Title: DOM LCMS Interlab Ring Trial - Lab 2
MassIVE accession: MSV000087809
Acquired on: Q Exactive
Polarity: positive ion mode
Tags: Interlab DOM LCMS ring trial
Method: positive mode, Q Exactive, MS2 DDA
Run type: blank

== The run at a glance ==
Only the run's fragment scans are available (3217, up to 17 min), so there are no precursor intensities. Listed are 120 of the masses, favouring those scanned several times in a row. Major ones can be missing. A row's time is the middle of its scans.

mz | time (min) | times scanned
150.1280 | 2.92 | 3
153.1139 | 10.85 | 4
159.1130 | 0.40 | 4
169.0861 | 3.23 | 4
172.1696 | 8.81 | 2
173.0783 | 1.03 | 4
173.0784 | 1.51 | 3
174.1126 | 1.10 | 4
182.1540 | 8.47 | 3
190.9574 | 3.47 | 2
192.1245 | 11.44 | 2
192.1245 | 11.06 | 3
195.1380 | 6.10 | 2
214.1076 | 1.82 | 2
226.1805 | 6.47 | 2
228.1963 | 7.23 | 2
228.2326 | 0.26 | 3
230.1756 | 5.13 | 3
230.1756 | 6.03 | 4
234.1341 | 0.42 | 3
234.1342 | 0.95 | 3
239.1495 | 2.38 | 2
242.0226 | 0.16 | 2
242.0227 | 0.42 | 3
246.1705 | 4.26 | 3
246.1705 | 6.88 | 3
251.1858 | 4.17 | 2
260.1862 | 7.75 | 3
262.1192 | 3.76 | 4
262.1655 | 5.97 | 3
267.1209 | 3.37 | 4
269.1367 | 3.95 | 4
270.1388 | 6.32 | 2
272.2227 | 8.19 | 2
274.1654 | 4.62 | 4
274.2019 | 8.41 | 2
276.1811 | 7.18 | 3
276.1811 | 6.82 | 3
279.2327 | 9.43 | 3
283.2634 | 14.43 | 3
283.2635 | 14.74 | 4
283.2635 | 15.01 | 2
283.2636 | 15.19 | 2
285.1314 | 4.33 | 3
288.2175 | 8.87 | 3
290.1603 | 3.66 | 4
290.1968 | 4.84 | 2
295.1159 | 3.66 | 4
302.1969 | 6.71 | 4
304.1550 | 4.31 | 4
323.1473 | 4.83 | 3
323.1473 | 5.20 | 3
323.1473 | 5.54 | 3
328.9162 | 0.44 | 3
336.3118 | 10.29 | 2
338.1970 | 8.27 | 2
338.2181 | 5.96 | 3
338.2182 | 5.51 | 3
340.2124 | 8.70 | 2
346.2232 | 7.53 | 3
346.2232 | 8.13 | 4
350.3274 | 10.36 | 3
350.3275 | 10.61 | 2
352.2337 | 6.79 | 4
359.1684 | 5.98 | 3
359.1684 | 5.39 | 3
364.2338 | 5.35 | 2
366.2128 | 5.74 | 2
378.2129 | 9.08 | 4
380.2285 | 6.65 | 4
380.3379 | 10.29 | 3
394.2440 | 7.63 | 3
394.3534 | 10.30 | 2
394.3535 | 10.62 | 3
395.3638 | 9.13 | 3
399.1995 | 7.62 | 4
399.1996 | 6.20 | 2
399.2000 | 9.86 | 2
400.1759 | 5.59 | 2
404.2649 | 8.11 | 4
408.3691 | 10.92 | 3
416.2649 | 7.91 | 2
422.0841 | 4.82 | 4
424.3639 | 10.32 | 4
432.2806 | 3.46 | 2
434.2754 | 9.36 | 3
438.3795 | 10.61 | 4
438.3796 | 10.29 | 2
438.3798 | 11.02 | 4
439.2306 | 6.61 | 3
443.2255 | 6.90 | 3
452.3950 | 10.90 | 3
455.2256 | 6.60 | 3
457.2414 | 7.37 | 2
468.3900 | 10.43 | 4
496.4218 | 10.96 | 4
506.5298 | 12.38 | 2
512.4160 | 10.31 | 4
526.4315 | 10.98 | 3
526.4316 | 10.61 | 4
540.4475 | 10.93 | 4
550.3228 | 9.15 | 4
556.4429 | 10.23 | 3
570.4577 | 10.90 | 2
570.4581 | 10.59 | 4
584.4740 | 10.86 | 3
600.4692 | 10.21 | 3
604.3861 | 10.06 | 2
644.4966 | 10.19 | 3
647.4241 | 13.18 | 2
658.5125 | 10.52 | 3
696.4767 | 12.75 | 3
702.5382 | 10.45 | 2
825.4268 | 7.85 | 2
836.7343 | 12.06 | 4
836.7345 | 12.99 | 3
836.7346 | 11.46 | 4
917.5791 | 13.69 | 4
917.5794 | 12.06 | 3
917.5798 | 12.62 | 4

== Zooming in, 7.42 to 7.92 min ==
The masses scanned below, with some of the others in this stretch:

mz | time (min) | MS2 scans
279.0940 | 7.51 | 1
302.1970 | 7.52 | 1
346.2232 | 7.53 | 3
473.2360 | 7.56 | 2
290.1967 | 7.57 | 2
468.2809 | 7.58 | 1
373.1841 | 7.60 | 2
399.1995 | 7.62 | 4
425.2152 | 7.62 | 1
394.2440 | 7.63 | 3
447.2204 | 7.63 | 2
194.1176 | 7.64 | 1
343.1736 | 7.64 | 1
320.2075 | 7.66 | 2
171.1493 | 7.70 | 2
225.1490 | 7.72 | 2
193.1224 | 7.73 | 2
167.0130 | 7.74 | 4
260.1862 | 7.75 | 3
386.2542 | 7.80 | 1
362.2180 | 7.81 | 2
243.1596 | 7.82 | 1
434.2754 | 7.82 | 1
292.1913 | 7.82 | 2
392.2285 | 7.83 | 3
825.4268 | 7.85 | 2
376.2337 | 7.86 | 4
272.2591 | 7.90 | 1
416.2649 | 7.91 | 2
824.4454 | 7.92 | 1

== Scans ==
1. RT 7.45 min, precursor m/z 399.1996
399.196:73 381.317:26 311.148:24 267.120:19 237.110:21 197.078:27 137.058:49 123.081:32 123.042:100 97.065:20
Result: Small ions: 97.065 C6H9O+. Formula candidates: C18H32NaO8+, score 0.26. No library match.

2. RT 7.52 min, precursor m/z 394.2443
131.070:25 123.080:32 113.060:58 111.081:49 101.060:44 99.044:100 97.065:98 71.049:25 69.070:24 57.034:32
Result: Likely formula C18H32O8 ([M+NH4]+, ion C18H36NO8+). (p = 0.80).
Annotated peaks:
  57.034 C3H5O+
  69.070 C5H9+
  71.049 C4H7O+
  97.065 C6H9O+
  99.044 C5H7O2+
  101.060 C5H9O2+
  111.081 C7H11O+
  113.060 C6H9O2+
  131.070 C6H11O3+

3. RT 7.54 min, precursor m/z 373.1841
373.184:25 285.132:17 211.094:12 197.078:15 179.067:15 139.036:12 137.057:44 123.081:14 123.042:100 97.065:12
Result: Small ions: 97.065 C6H9O+. Formula candidates: C16H30NaO8+, score 0.24. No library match.

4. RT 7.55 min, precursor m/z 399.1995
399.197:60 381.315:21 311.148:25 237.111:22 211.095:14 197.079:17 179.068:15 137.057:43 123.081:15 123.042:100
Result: Appears at about the same time as scan 2, and the two masses fit one molecule, C18H32O8, as [M+NH4]+ there and [M+Na]+ here. From this scan alone: Formula candidates: C18H32NaO8+, score 0.11. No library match.

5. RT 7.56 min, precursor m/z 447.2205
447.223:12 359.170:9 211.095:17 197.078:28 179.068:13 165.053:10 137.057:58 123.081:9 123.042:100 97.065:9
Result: Best ion formula, uncertain: C19H36NaO10+. Another ion of the same compound would help confirm this. (p = 0.60).
Annotated peaks:
  97.065 C6H9O+
  123.042 C5H8NaO2+
  137.057 C6H10NaO2+
  165.053 C7H10NaO3+
  179.068 C8H12NaO3+
  197.078 C8H14NaO4+
  211.095 C9H16NaO4+
  447.223 C19H36NaO10+ (precursor)

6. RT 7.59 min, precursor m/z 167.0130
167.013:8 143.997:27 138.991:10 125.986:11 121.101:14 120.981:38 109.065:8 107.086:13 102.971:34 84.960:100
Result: Likely inorganic or metal-containing ion. A better scan would help confirm this. (p = 0.78)

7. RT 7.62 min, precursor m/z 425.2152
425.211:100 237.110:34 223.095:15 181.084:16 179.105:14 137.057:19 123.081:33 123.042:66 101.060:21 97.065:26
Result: Small ions: 101.060 C5H9O2+, 97.065 C6H9O+. Formula: undetermined. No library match.

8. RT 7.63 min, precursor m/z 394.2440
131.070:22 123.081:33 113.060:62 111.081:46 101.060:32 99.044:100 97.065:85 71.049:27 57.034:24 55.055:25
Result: Likely formula C18H32O8 ([M+NH4]+, ion C18H36NO8+). (p = 0.80).
Annotated peaks:
  55.055 C4H7+
  57.034 C3H5O+
  71.049 C4H7O+
  97.065 C6H9O+
  99.044 C5H7O2+
  101.060 C5H9O2+
  111.081 C7H11O+
  113.060 C6H9O2+
  131.070 C6H11O3+

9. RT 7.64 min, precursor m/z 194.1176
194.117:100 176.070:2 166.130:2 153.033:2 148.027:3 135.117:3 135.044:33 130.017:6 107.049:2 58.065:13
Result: [M]+ of C11H16NO2; a weak lead is (4-carboxyphenyl)methyl-trimethylazanium, C[N+](C)(C)Cc1ccc(C(=O)O)cc1 or something close to it. (p = 0.52).
Annotated peaks:
  58.065 C3H8N+
  107.049 C7H7O+ (loss of C4H9NO)
  135.044 C8H7O2+ (loss of C3H9N)
  135.117 C10H15+ (loss of CHNO2)
  194.117 C11H16NO2+ (precursor)
Possible structures for C11H16NO2 [M]+ (probability):
  (4-carboxyphenyl)methyl-trimethylazanium, C[N+](C)(C)Cc1ccc(C(=O)O)cc1: 0.34
  (3-carboxyphenyl)methyl-trimethylazanium, C[N+](C)(C)Cc1cccc(C(=O)O)c1: 0.06
  other: 0.60

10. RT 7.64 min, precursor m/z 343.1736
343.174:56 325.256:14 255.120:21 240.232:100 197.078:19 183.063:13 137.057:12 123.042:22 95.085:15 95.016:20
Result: Small ions: 95.085 C7H11+. Formula: undetermined. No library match.

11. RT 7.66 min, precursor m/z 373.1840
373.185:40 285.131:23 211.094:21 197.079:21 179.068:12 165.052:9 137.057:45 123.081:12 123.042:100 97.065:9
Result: Small ions: 97.065 C6H9O+. Formula: undetermined. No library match.

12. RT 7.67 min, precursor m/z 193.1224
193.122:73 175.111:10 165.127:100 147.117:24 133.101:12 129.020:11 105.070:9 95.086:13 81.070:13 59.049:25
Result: Ion formula C12H17O2+; adduct and structure open. (p = 1.00).
Annotated peaks:
  59.049 C3H7O+
  81.070 C6H9+
  95.086 C7H11+ (loss of C5H6O2)
  105.070 C8H9+ (loss of C4H8O2)
  133.101 C10H13+ (loss of C2H4O2)
  147.117 C11H15+ (loss of CH2O2)
  165.127 C11H17O+ (loss of CO)
  175.111 C12H15O+ (loss of H2O)
  193.122 C12H17O2+ (precursor)

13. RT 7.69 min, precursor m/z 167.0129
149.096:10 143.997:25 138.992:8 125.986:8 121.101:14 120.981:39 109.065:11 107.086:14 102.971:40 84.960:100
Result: Likely inorganic or metal-containing ion. A better scan would help confirm this. (p = 0.78)

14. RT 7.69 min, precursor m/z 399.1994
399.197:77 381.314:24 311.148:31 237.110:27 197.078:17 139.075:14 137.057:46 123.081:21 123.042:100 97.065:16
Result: Appears at about the same time as scan 2, and the two masses fit one molecule, C18H32O8, as [M+NH4]+ there and [M+Na]+ here. Going by this scan only: Small ions: 97.065 C6H9O+. Formula candidates: C18H32NaO8+, score 0.10. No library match.

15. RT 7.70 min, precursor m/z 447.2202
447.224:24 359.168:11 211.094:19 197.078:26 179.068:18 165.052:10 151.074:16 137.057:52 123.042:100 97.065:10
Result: Small ions: 97.065 C6H9O+. Formula candidates: C19H36NaO10+, score 0.20. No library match.

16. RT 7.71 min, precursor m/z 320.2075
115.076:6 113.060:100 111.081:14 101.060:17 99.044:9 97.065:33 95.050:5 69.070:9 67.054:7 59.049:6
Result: Likely formula C15H26O6 ([M+NH4]+, ion C15H30NO6+). (p = 0.96).
Annotated peaks:
  59.049 C3H7O+
  67.054 C5H7+
  69.070 C5H9+
  95.050 C6H7O+
  97.065 C6H9O+
  99.044 C5H7O2+
  101.060 C5H9O2+
  111.081 C7H11O+
  113.060 C6H9O2+
  115.076 C6H11O2+

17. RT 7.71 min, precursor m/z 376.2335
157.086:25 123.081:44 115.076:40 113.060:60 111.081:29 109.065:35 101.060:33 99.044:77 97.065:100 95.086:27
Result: Best ion formula, uncertain: C18H34NO7+. (p = 0.84).
Annotated peaks:
  95.086 C7H11+
  97.065 C6H9O+
  99.044 C5H7O2+
  101.060 C5H9O2+
  109.065 C7H9O+
  111.081 C7H11O+
  113.060 C6H9O2+
  115.076 C6H11O2+
  157.086 C8H13O3+
Possible structures for C18H30O7 [M+NH4]+ (probability):
  COC(=O)C=C(C)C(O)C1OCC(CC=CC(C)C(C)O)C(O)C1O: 0.10
  COC(=O)C=C(C)CC1OCC(O)(CC=CC(C)C(C)O)C(O)C1O: 0.08
  C=C(CC1OCC(CC2OC2C(C)C(C)O)C(O)C1O)C(C)C(=O)O: 0.05
  other: 0.77

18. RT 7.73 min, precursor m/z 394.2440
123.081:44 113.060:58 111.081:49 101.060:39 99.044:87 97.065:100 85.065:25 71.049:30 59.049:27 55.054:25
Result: Likely formula C18H32O8 ([M+NH4]+, ion C18H36NO8+). (p = 0.81).
Annotated peaks:
  55.054 C4H7+
  59.049 C3H7O+
  71.049 C4H7O+
  85.065 C5H9O+
  97.065 C6H9O+
  99.044 C5H7O2+
  101.060 C5H9O2+
  111.081 C7H11O+
  113.060 C6H9O2+

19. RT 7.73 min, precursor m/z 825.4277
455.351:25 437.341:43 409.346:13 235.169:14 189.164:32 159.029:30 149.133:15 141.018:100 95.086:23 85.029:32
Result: Likely formula C42H64O16 ([M+H]+, ion C42H65O16+). (p = 0.99).
Annotated peaks:
  85.029 C4H5O2+
  95.086 C7H11+
  141.018 C6H5O4+
  149.133 C11H17+
  159.029 C6H7O5+
  189.164 C14H21+
  235.169 C15H23O2+
  409.346 C29H45O+
  437.341 C30H45O2+
  455.351 C30H47O3+

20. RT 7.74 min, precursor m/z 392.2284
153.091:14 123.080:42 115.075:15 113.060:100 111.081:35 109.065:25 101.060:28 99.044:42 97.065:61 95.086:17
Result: Best ion formula, uncertain: C18H34NO8+. (p = 0.64).
Annotated peaks:
  95.086 C7H11+
  97.065 C6H9O+
  99.044 C5H7O2+
  101.060 C5H9O2+
  109.065 C7H9O+
  111.081 C7H11O+
  113.060 C6H9O2+
  115.075 C6H11O2+
  153.091 C9H13O2+

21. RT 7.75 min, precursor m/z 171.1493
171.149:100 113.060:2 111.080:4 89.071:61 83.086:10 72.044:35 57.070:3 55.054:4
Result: Likely formula C9H18N2O ([M+H]+, ion C9H19N2O+). (p = 0.89).
Annotated peaks:
  55.054 C4H7+
  57.070 C4H9+
  72.044 C3H6NO+ (loss of C6H13N)
  83.086 C6H11+ (loss of C3H8N2O)
  89.071 C3H9N2O+ (loss of C6H10)
  111.080 C7H11O+ (loss of C2H8N2)
  171.149 C9H19N2O+ (precursor)
Possible structures for C9H18N2O [M+H]+ (probability):
  3-Cyclohexyl-1,1-dimethylurea, CN(C)C(=O)NC1CCCCC1: 0.28
  other: 0.72

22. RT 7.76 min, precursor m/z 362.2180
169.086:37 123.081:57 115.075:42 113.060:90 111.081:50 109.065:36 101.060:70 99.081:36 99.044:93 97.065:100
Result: Likely formula C17H28O7 ([M+NH4]+, ion C17H32NO7+). (p = 0.86).
Annotated peaks:
  97.065 C6H9O+
  99.044 C5H7O2+
  99.081 C6H11O+
  101.060 C5H9O2+
  109.065 C7H9O+
  111.081 C7H11O+
  113.060 C6H9O2+
  115.075 C6H11O2+
  169.086 C9H13O3+

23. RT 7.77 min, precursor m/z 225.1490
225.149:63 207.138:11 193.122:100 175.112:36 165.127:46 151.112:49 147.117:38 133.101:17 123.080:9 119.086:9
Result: Ion formula C13H21O3+; adduct and structure open. (p = 1.00).
Annotated peaks:
  119.086 C9H11+
  133.101 C10H13+ (loss of C3H8O3)
  147.117 C11H15+ (loss of C2H6O3)
  151.112 C10H15O+ (loss of C3H6O2)
  165.127 C11H17O+ (loss of C2H4O2)
  175.112 C12H15O+
  193.122 C12H17O2+ (loss of CH4O)
  207.138 C13H19O2+ (loss of H2O)
  225.149 C13H21O3+ (precursor)

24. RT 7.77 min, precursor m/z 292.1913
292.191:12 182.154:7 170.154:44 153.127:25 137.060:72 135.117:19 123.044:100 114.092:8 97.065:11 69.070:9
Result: Tentatively N-[(3,4-dihydroxyphenyl)methyl]-8-methylnon-6-enamide, CC(C)C=CCCCCC(=O)NCc1ccc(O)c(O)c1 (C17H25NO3, [M+H]+). (p = 0.58).
Annotated peaks:
  69.070 C5H9+
  97.065 C6H9O+
  114.092 C6H12NO+
  123.044 C7H7O2+
  135.117 C10H15+
  137.060 C8H9O2+
  153.127 C10H17O+
  170.154 C10H20NO+
  182.154 C11H20NO+
  292.191 C17H26NO3+ (precursor)
Possible structures for C17H25NO3 [M+H]+ (probability):
  N-[(3,4-dihydroxyphenyl)methyl]-8-methylnon-6-enamide, CC(C)C=CCCCCC(=O)NCc1ccc(O)c(O)c1: 0.58
  other: 0.42

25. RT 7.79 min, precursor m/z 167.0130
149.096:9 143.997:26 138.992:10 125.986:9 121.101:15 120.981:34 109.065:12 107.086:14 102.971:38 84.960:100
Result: Likely inorganic or metal-containing ion. (p = 0.80)

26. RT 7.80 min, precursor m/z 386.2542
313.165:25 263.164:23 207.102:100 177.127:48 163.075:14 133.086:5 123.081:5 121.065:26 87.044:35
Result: Ion formula C20H36NO6+; adduct and structure open. (p = 1.00). Likely class: Benzene and substituted derivatives.
Annotated peaks:
  87.044 C4H7O2+
  121.065 C8H9O+
  133.086 C6H13O3+
  163.075 C10H11O2+
  177.127 C12H17O+
  207.102 C12H15O3+
  313.165 C16H25O6+ (loss of C4H11N)

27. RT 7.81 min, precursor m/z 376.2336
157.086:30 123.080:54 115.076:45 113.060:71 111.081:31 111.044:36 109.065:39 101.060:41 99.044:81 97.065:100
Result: Best ion formula, uncertain: C18H34NO7+. (p = 0.84).
Annotated peaks:
  97.065 C6H9O+
  99.044 C5H7O2+
  101.060 C5H9O2+
  109.065 C7H9O+
  111.044 C6H7O2+
  111.081 C7H11O+
  113.060 C6H9O2+
  115.076 C6H11O2+
  157.086 C8H13O3+
Possible structures for C18H30O7 [M+NH4]+ (probability):
  COC(=O)C=C(C)C(O)C1OCC(CC=CC(C)C(C)O)C(O)C1O: 0.06
  COC(=O)C=C(C)CC1OCC(O)(CC=CC(C)C(C)O)C(O)C1O: 0.04
  other: 0.90

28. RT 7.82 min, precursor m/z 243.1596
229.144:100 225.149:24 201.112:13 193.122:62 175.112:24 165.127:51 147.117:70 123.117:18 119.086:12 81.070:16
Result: Ion formula C13H23O4+; adduct and structure open. (p = 1.00).
Annotated peaks:
  81.070 C6H9+
  119.086 C9H11+
  123.117 C9H15+
  147.117 C11H15+
  165.127 C11H17O+ (loss of C2H6O3)
  175.112 C12H15O+
  193.122 C12H17O2+
  201.112 C10H17O4+ (loss of C3H6)
  225.149 C13H21O3+ (loss of H2O)
  229.144 C12H21O4+ (loss of CH2)

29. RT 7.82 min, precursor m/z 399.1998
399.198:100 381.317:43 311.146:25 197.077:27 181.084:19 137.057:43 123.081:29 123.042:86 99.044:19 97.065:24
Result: This mass peaks at the same time as that of scan 2, and together they fit one molecule, C18H32O8, as [M+NH4]+ there and [M+Na]+ here. The ion is then C18H32NaO8+.
Annotated peaks:
  97.065 C6H9O+
  99.044 C5H7O2+
  123.042 C5H8NaO2+
  137.057 C6H10NaO2+
  181.084 C8H14NaO3+
  311.146 C14H24NaO6+ (loss of C4H8O2)
  399.198 C18H32NaO8+ (precursor)

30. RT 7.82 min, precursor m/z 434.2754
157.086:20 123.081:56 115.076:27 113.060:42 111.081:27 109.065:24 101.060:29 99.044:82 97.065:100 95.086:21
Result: Best ion formula, uncertain: C21H40NO8+. (p = 0.89).
Annotated peaks:
  95.086 C7H11+
  97.065 C6H9O+
  99.044 C5H7O2+
  101.060 C5H9O2+
  109.065 C7H9O+
  111.081 C7H11O+
  113.060 C6H9O2+
  115.076 C6H11O2+
  157.086 C8H13O3+

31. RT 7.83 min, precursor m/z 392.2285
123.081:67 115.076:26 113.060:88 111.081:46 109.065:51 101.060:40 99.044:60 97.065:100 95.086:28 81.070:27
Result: Best ion formula, uncertain: C18H34NO8+. (p = 0.64).
Annotated peaks:
  81.070 C6H9+
  95.086 C7H11+
  97.065 C6H9O+
  99.044 C5H7O2+
  101.060 C5H9O2+
  109.065 C7H9O+
  111.081 C7H11O+
  113.060 C6H9O2+
  115.076 C6H11O2+

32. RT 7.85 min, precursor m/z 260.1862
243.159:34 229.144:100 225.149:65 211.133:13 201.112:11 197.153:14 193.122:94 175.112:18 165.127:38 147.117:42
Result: Ion formula C13H26NO4+; adduct and structure open. (p = 1.00).
Annotated peaks:
  147.117 C11H15+
  165.127 C11H17O+
  175.112 C12H15O+
  193.122 C12H17O2+
  197.153 C12H21O2+ (loss of CH5NO2)
  201.112 C10H17O4+ (loss of C3H9N)
  211.133 C12H19O3+
  225.149 C13H21O3+ (loss of H2O + NH3)
  229.144 C12H21O4+ (loss of CH5N)
  243.159 C13H23O4+ (loss of NH3)

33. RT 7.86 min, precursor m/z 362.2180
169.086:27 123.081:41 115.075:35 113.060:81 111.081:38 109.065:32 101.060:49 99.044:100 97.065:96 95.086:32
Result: Likely formula C17H28O7 ([M+NH4]+, ion C17H32NO7+). (p = 0.86).
Annotated peaks:
  95.086 C7H11+
  97.065 C6H9O+
  99.044 C5H7O2+
  101.060 C5H9O2+
  109.065 C7H9O+
  111.081 C7H11O+
  113.060 C6H9O2+
  115.075 C6H11O2+
  169.086 C9H13O3+

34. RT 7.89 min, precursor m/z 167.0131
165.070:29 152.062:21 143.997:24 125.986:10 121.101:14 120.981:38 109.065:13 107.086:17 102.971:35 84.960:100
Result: Likely inorganic or metal-containing ion. A better scan would help confirm this. (p = 0.78)

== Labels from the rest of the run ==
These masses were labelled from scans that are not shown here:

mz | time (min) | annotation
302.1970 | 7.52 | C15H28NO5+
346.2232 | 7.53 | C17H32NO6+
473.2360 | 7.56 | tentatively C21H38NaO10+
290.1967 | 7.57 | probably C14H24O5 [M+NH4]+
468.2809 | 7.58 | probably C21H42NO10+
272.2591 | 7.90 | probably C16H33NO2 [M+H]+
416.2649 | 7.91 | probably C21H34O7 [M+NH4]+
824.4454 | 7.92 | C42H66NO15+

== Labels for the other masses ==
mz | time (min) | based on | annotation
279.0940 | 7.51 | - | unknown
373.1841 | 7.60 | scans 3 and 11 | unknown
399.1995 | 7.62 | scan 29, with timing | probably [M+Na]+ of the molecule that gives 394.2440 (C18H32O8)
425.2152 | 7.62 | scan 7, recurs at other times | unknown (perhaps background, or a peak's tail)
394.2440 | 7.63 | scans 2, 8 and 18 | probably C18H32O8 [M+NH4]+
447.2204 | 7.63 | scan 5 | tentatively C19H36NaO10+
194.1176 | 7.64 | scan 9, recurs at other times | tentatively (4-carboxyphenyl)methyl-trimethylazanium or an isomer, C11H16NO2 [M]+, usually a lab contaminant (perhaps background, or a peak's tail)
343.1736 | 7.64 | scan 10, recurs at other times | unknown (perhaps background, or a peak's tail)
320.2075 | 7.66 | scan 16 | probably C15H26O6 [M+NH4]+
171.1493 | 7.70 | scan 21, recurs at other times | probably C9H18N2O [M+H]+ (perhaps background, or a peak's tail)
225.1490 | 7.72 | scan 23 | C13H21O3+
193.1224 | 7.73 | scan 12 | C12H17O2+
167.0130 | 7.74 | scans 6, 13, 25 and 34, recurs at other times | probably an inorganic or metal-containing ion (perhaps background, or a peak's tail)
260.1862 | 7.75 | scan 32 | C13H26NO4+
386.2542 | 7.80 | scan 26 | C20H36NO6+
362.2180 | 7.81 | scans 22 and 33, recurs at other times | probably C17H28O7 [M+NH4]+ (perhaps background, or a peak's tail)
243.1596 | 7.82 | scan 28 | C13H23O4+
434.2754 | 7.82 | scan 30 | tentatively C21H40NO8+
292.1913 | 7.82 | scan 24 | tentatively N-[(3,4-dihydroxyphenyl)methyl]-8-methylnon-6-enamide, C17H25NO3 [M+H]+
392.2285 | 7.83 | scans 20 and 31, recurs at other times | tentatively C18H34NO8+ (perhaps background, or a peak's tail)
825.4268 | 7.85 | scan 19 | probably C42H64O16 [M+H]+
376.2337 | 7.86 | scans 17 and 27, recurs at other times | tentatively C18H34NO7+ (perhaps background, or a peak's tail)

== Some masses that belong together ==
- At 7.63 min, 2 masses probably come from one molecule, C18H32O8: 394.2440 [M+NH4]+ and 399.1995 [M+Na]+.